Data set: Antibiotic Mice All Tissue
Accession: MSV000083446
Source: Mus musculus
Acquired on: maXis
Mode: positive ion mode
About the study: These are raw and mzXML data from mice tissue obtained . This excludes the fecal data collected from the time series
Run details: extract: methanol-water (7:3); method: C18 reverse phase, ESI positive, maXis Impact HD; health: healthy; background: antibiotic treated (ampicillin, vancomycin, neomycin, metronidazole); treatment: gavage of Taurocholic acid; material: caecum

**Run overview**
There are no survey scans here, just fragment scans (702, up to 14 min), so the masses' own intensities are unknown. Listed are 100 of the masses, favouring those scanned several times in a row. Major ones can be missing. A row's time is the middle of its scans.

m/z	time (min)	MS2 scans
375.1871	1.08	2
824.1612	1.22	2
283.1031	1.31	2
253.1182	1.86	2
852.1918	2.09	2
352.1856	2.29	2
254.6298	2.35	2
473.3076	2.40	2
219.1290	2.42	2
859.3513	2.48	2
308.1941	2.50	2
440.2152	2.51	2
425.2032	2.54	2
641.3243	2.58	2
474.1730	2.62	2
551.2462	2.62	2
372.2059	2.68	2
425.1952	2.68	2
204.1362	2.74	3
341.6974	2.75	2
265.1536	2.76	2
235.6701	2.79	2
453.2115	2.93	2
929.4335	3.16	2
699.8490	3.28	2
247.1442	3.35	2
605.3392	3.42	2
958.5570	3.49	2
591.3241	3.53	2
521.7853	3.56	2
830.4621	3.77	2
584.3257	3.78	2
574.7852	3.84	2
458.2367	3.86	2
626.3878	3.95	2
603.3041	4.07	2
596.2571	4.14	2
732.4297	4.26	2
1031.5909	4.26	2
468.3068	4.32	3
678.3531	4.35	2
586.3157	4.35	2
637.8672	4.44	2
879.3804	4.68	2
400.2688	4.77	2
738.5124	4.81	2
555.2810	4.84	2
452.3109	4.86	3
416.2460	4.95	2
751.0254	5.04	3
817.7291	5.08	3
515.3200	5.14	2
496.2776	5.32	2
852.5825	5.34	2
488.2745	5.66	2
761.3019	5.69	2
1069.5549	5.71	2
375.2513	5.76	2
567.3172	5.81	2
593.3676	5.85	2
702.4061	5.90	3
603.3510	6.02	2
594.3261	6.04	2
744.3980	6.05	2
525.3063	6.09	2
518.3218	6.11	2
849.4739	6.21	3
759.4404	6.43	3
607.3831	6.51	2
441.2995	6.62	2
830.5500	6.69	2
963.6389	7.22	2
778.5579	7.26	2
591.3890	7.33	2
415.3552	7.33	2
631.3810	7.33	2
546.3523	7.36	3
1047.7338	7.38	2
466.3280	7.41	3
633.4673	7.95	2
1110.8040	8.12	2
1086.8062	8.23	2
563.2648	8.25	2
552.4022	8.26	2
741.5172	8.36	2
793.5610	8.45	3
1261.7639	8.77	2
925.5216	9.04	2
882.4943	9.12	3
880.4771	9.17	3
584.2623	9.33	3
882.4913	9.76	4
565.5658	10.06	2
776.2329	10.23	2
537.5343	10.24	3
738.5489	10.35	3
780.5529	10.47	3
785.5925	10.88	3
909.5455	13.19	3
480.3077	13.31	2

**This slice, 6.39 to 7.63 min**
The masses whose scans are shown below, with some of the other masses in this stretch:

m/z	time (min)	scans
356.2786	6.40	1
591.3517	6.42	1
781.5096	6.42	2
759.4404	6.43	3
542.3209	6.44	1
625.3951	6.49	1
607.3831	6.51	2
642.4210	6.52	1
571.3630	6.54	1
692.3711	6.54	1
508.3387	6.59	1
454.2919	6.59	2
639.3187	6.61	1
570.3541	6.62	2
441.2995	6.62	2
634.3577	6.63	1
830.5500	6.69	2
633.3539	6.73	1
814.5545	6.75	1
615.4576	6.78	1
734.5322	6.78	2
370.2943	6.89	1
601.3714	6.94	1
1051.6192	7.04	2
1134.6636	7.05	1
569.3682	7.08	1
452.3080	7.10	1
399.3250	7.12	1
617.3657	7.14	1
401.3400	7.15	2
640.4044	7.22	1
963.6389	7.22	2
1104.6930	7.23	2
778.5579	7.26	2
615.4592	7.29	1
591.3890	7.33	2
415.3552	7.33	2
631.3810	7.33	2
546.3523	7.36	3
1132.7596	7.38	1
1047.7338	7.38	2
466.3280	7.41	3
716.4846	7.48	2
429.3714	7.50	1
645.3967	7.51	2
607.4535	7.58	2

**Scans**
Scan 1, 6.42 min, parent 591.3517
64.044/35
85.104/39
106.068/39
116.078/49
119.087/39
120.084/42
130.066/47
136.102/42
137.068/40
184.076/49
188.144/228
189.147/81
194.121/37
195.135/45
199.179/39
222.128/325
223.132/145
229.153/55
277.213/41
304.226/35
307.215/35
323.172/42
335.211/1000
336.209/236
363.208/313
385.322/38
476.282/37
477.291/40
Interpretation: Fragments: 363.208 C23H27N2O2+, 335.211 C22H27N2O+, 229.153 C11H21N2O3+, 222.128 C16H16N+, 188.144 C13H18N+, 184.076 C12H10NO+. Ion formula probably C34H47N4O5+. Estimated probability 0.63.

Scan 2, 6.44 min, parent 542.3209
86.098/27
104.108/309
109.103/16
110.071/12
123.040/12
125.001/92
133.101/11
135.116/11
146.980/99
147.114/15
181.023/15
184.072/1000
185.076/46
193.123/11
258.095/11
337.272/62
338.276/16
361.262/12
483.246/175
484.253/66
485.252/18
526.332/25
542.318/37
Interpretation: Assigned product ions: 483.246 C23H41NaO7P+, 146.980 C2H5NaO4P+, 104.108 C5H14NO+. Ion formula probably C26H50NNaO7P+. Estimated probability 0.87.

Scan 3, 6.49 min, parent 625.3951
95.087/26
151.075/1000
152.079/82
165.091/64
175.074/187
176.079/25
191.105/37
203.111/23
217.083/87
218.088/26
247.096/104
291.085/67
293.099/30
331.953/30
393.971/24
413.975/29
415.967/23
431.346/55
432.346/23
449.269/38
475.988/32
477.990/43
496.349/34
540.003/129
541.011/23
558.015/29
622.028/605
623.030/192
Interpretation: Fragments: 247.096 C14H15O4+, 175.074 C11H11O2+, 151.075 C9H11O2+. Ion C34H57O10+, likely [M+H]+ of C34H56O10; structure open. Estimated probability 0.90. Likely class: Prenol lipids.

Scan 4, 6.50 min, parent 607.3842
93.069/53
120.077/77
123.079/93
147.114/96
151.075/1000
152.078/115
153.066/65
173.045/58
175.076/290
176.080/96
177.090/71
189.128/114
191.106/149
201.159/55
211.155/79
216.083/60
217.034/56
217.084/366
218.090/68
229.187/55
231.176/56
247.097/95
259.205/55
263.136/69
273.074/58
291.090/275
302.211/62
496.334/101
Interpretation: Elutes with scan 3, and together they fit one molecule, C34H56O10, as [M+H]+ there and [M+H-H2O]+ here. So this ion is probably C34H55O9+.

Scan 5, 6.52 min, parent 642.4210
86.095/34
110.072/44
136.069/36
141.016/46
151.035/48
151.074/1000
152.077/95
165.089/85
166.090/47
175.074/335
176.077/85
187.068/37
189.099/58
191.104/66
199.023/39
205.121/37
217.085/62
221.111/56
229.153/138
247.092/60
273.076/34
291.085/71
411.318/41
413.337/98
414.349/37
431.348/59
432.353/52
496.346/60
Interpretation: Appears at about the same time as scan 3, and the two masses fit one molecule, C34H56O10, as [M+H]+ there and [M+NH4]+ here. The ion is then C34H60NO10+.

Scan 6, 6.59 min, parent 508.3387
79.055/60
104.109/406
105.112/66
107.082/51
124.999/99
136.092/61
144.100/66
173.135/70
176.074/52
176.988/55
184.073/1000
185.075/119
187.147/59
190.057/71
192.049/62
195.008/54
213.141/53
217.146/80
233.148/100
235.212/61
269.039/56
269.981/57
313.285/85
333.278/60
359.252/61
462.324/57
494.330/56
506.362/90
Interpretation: Peaks explained: 333.278 C22H37O2+, 187.147 C14H19+, 184.073 C5H15NO4P+, 124.999 C2H6O4P+, 79.055 C6H7+. Tentatively the lipid LPC 17:1 (C25H50NO7P, [M+H]+). Estimated probability 0.65.

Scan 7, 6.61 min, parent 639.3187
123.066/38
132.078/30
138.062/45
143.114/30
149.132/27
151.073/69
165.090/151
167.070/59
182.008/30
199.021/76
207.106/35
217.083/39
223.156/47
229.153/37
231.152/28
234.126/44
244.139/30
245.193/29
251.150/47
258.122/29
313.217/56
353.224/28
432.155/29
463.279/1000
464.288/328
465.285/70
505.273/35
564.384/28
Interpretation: Ion formula probably C37H43N4O6+. This scan alone may not settle the call.

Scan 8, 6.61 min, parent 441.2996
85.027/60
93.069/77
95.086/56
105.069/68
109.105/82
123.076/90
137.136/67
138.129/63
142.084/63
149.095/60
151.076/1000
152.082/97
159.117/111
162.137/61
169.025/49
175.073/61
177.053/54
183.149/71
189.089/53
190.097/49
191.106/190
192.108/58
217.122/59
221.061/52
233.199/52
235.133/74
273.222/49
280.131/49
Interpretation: Assigned ions: 191.106 C12H15O2+, 151.076 C9H11O2+. Ion formula C28H41O4+; adduct and structure open. Estimated probability 0.92.
Possible structures for C28H40O4 [M+H]+ (probability):
- 13'-carboxy-gamma-tocotrienol, CC(=CCCC(C)=CCCC1(C)CCc2cc(O)c(C)c(C)c2O1)CCC=C(C)C(=O)O, p=0.10
- something else, p=0.90

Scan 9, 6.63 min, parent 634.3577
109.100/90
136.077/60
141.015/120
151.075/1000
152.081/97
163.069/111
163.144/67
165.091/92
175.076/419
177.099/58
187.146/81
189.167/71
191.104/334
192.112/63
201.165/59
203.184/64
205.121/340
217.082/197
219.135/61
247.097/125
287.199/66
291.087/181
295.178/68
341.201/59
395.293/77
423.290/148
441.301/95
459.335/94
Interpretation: Assigned ions: 291.087 C15H15O6+, 205.121 C13H17O2+, 175.076 C11H11O2+, 151.075 C9H11O2+. Ion formula probably C34H52NO10+. Estimated probability 0.76.

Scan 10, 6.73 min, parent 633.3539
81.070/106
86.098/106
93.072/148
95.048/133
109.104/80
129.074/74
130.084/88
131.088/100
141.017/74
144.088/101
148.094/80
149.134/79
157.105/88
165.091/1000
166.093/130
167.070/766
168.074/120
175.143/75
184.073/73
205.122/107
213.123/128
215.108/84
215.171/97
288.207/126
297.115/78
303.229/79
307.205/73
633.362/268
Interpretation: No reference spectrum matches. No formula scored well. By mass alone: 81.070 C6H9+.

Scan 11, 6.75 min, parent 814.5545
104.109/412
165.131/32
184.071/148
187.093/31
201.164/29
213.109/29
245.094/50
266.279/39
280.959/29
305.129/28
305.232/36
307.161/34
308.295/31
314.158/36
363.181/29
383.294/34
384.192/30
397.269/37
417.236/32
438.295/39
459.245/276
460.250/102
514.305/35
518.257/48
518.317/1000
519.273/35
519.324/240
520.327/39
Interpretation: Ion formula probably C44H81NO10P+. This scan alone may not settle the call. Estimated probability 0.73.

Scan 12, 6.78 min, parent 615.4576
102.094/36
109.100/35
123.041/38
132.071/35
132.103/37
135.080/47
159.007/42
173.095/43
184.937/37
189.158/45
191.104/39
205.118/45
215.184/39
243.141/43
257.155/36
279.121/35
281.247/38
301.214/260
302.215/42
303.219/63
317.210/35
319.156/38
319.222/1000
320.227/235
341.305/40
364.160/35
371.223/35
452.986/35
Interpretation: Fragment formulas: 319.222 C18H32NaO3+, 205.118 C11H18NaO2+, 135.080 C9H11O+. Ion formula probably C36H64NaO6+. Estimated probability 0.59.

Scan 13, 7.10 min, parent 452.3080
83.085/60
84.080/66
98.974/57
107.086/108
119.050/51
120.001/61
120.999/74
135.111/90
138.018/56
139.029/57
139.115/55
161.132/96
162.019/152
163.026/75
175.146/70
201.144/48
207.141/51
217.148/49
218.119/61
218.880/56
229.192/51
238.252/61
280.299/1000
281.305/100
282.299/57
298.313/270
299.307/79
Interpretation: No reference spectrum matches. No formula scored well. By mass alone: 161.132 C12H17+, 107.086 C8H11+, 84.080 C5H10N+, 83.085 C6H11+.

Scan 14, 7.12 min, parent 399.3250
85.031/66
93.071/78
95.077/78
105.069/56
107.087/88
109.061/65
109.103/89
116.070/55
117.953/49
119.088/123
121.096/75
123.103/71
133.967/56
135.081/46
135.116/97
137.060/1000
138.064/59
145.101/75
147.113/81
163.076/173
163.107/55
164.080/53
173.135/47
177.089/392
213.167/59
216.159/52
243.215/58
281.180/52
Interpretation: Assigned ions: 163.076 C10H11O2+, 145.101 C11H13+, 137.060 C8H9O2+, 135.116 C10H15+, 105.069 C8H9+, 93.071 C7H9+. Ion formula C27H43O2+; adduct and structure open. Estimated probability 0.92.

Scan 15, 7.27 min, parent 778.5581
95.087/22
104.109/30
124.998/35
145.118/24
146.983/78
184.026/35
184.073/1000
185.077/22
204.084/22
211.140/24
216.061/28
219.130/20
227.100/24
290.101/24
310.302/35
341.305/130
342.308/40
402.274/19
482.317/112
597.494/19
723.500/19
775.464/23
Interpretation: Ion C41H81NO10P+, likely [M+H]+ of C41H80NO10P; structure open. This scan alone may not settle the call. Estimated probability 0.76.

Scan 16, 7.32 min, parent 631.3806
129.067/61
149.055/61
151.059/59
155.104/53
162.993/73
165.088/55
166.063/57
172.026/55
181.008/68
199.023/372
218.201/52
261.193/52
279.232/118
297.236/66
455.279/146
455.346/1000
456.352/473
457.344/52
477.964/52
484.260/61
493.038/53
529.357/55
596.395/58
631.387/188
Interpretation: Assigned ions: 455.346 C28H48NaO3+, 279.232 C18H31O2+, 199.023 C8H7O6+, 165.088 C8H14NaO2+, 155.104 C7H16NaO2+, 151.059 C5H11O5+. Ion C34H56NaO9+, likely [M+Na]+ of C34H56O9; structure open. Estimated probability 0.78.

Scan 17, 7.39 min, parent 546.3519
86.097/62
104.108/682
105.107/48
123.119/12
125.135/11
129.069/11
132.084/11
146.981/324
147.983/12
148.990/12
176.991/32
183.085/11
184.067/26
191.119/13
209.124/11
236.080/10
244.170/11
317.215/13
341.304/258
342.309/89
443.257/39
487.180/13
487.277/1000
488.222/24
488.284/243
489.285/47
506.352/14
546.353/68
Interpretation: Losses: C3H9N (trimethylamine) to 487.277. Marker ions: 104.108 choline. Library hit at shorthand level: LPC 18:0 | C26H54NO7P | [M+Na]+.

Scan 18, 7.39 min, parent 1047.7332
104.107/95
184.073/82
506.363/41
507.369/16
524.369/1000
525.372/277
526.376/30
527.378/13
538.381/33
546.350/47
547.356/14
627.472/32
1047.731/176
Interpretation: Comes out with scan 17, and together they fit one molecule, C26H54NO7P, as [M+Na]+ there and [2M+H]+ here. The ion is then C52H109N2O14P2+.

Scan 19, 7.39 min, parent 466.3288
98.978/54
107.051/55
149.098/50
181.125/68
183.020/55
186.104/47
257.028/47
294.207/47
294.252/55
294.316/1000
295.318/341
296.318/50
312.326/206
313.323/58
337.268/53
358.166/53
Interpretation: Likely the lipid LPE O-18:1 (C23H48NO6P, [M+H]+). This scan alone may not settle the call. Estimated probability 0.71.

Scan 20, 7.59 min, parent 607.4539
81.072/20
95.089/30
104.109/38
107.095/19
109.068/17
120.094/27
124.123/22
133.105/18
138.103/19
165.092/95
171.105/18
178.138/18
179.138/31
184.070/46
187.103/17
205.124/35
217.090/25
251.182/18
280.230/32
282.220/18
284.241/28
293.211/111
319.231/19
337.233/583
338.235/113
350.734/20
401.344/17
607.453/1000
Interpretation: Assigned ions: 337.233 C18H34NaO4+, 293.211 C18H29O3+. Ion formula probably C34H64NaO7+. Estimated probability 0.80.

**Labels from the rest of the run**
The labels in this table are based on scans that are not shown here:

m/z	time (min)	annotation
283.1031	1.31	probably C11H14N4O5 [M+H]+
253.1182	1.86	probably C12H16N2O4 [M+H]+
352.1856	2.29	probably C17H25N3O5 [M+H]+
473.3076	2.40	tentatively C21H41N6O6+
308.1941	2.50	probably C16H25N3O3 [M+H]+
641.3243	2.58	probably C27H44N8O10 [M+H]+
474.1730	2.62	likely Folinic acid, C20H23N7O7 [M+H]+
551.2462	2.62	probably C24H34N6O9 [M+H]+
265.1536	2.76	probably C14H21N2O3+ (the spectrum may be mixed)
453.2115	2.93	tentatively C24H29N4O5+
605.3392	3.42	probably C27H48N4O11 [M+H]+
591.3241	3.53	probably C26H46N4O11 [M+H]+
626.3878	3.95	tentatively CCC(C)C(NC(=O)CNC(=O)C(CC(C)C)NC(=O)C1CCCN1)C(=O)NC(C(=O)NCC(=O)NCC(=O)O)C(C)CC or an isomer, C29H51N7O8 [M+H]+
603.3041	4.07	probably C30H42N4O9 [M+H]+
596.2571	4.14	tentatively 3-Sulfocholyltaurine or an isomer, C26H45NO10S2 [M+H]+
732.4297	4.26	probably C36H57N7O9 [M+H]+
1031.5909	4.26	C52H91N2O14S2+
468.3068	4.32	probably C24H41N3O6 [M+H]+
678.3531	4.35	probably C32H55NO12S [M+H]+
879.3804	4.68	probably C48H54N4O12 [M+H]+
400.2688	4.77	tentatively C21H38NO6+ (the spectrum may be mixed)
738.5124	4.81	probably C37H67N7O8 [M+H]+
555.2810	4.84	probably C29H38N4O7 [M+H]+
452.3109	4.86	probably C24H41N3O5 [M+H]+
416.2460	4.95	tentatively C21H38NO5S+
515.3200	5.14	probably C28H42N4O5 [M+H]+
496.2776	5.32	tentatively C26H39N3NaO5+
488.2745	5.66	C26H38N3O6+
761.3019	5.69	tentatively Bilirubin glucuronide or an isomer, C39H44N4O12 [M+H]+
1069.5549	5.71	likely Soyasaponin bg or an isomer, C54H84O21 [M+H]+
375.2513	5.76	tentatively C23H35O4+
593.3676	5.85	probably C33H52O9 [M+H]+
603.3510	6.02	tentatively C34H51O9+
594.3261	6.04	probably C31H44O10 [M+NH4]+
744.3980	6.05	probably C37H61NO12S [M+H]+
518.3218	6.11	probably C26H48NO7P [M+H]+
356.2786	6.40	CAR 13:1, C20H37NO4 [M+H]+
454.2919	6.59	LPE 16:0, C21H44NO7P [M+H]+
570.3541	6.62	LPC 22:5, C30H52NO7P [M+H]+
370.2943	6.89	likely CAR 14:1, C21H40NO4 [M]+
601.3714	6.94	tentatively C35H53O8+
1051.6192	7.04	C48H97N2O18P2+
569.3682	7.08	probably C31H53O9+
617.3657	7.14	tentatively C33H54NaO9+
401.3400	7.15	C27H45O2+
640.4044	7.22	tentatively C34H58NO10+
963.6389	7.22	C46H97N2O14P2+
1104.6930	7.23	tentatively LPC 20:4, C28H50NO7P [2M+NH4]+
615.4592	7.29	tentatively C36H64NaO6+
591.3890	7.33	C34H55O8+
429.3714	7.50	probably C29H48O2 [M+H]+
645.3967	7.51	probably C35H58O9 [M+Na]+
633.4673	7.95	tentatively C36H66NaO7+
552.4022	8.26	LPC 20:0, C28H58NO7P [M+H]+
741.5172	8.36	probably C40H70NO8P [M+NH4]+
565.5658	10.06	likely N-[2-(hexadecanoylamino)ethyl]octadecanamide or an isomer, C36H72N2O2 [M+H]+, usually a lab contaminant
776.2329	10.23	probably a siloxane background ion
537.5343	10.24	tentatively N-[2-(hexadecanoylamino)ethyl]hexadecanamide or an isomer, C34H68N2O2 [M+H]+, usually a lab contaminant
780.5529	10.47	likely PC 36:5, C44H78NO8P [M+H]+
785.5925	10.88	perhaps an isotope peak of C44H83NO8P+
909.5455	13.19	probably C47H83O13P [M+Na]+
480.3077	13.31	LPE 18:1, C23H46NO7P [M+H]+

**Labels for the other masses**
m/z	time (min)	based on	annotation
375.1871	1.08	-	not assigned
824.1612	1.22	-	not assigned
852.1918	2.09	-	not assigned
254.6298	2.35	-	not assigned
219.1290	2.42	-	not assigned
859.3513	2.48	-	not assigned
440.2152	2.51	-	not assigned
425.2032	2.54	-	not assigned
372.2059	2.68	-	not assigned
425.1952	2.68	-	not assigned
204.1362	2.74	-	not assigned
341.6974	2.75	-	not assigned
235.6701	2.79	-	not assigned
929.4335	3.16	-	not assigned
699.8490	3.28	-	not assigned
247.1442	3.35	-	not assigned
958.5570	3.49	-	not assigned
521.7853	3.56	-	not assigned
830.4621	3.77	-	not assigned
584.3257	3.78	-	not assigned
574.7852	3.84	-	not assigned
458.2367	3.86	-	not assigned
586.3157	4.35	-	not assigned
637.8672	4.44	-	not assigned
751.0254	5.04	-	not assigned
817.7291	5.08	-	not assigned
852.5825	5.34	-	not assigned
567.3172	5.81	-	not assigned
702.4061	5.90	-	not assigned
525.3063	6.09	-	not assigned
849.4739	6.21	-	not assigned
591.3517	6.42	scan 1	tentatively C34H47N4O5+
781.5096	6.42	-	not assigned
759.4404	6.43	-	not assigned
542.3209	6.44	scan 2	tentatively C26H50NNaO7P+
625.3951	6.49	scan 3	probably C34H56O10 [M+H]+
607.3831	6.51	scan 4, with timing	probably [M+H-H2O]+ of the molecule that gives 625.3951 (C34H56O10)
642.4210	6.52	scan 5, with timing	probably [M+NH4]+ of the molecule that gives 625.3951 (C34H56O10)
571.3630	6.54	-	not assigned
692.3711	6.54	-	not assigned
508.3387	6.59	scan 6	tentatively LPC 17:1, C25H50NO7P [M+H]+
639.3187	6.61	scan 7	tentatively C37H43N4O6+
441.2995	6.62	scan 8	C28H41O4+
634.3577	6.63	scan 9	tentatively C34H52NO10+
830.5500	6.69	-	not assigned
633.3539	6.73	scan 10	not assigned
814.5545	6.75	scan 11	tentatively C44H81NO10P+
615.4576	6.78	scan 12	tentatively C36H64NaO6+
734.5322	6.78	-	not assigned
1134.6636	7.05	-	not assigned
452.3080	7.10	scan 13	not assigned
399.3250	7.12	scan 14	C27H43O2+
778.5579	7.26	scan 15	probably C41H80NO10P [M+H]+
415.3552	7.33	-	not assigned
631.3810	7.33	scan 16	probably C34H56O9 [M+Na]+
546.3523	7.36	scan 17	putatively LPC 18:0, C26H54NO7P [M+Na]+
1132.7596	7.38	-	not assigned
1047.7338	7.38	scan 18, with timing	probably [2M+H]+ of the molecule that gives 546.3523 (putatively LPC 18:0)
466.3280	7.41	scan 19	likely LPE O-18:1, C23H48NO6P [M+H]+
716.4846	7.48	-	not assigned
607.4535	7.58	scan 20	tentatively C34H64NaO7+
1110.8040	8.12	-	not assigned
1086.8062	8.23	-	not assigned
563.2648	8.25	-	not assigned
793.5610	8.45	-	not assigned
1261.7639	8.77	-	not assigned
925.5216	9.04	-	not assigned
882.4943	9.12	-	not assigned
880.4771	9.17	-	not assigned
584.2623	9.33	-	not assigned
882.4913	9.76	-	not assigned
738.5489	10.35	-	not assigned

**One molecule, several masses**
- At 6.49 min, 3 masses probably come from one molecule, C34H56O10: 625.3951 [M+H]+, 642.4210 [M+NH4]+ and 607.3831 [M+H-H2O]+.
- At 7.36 min, 2 masses probably come from one molecule, putatively LPC 18:0 (C26H54NO7P): 546.3523 [M+Na]+ and 1047.7338 [2M+H]+.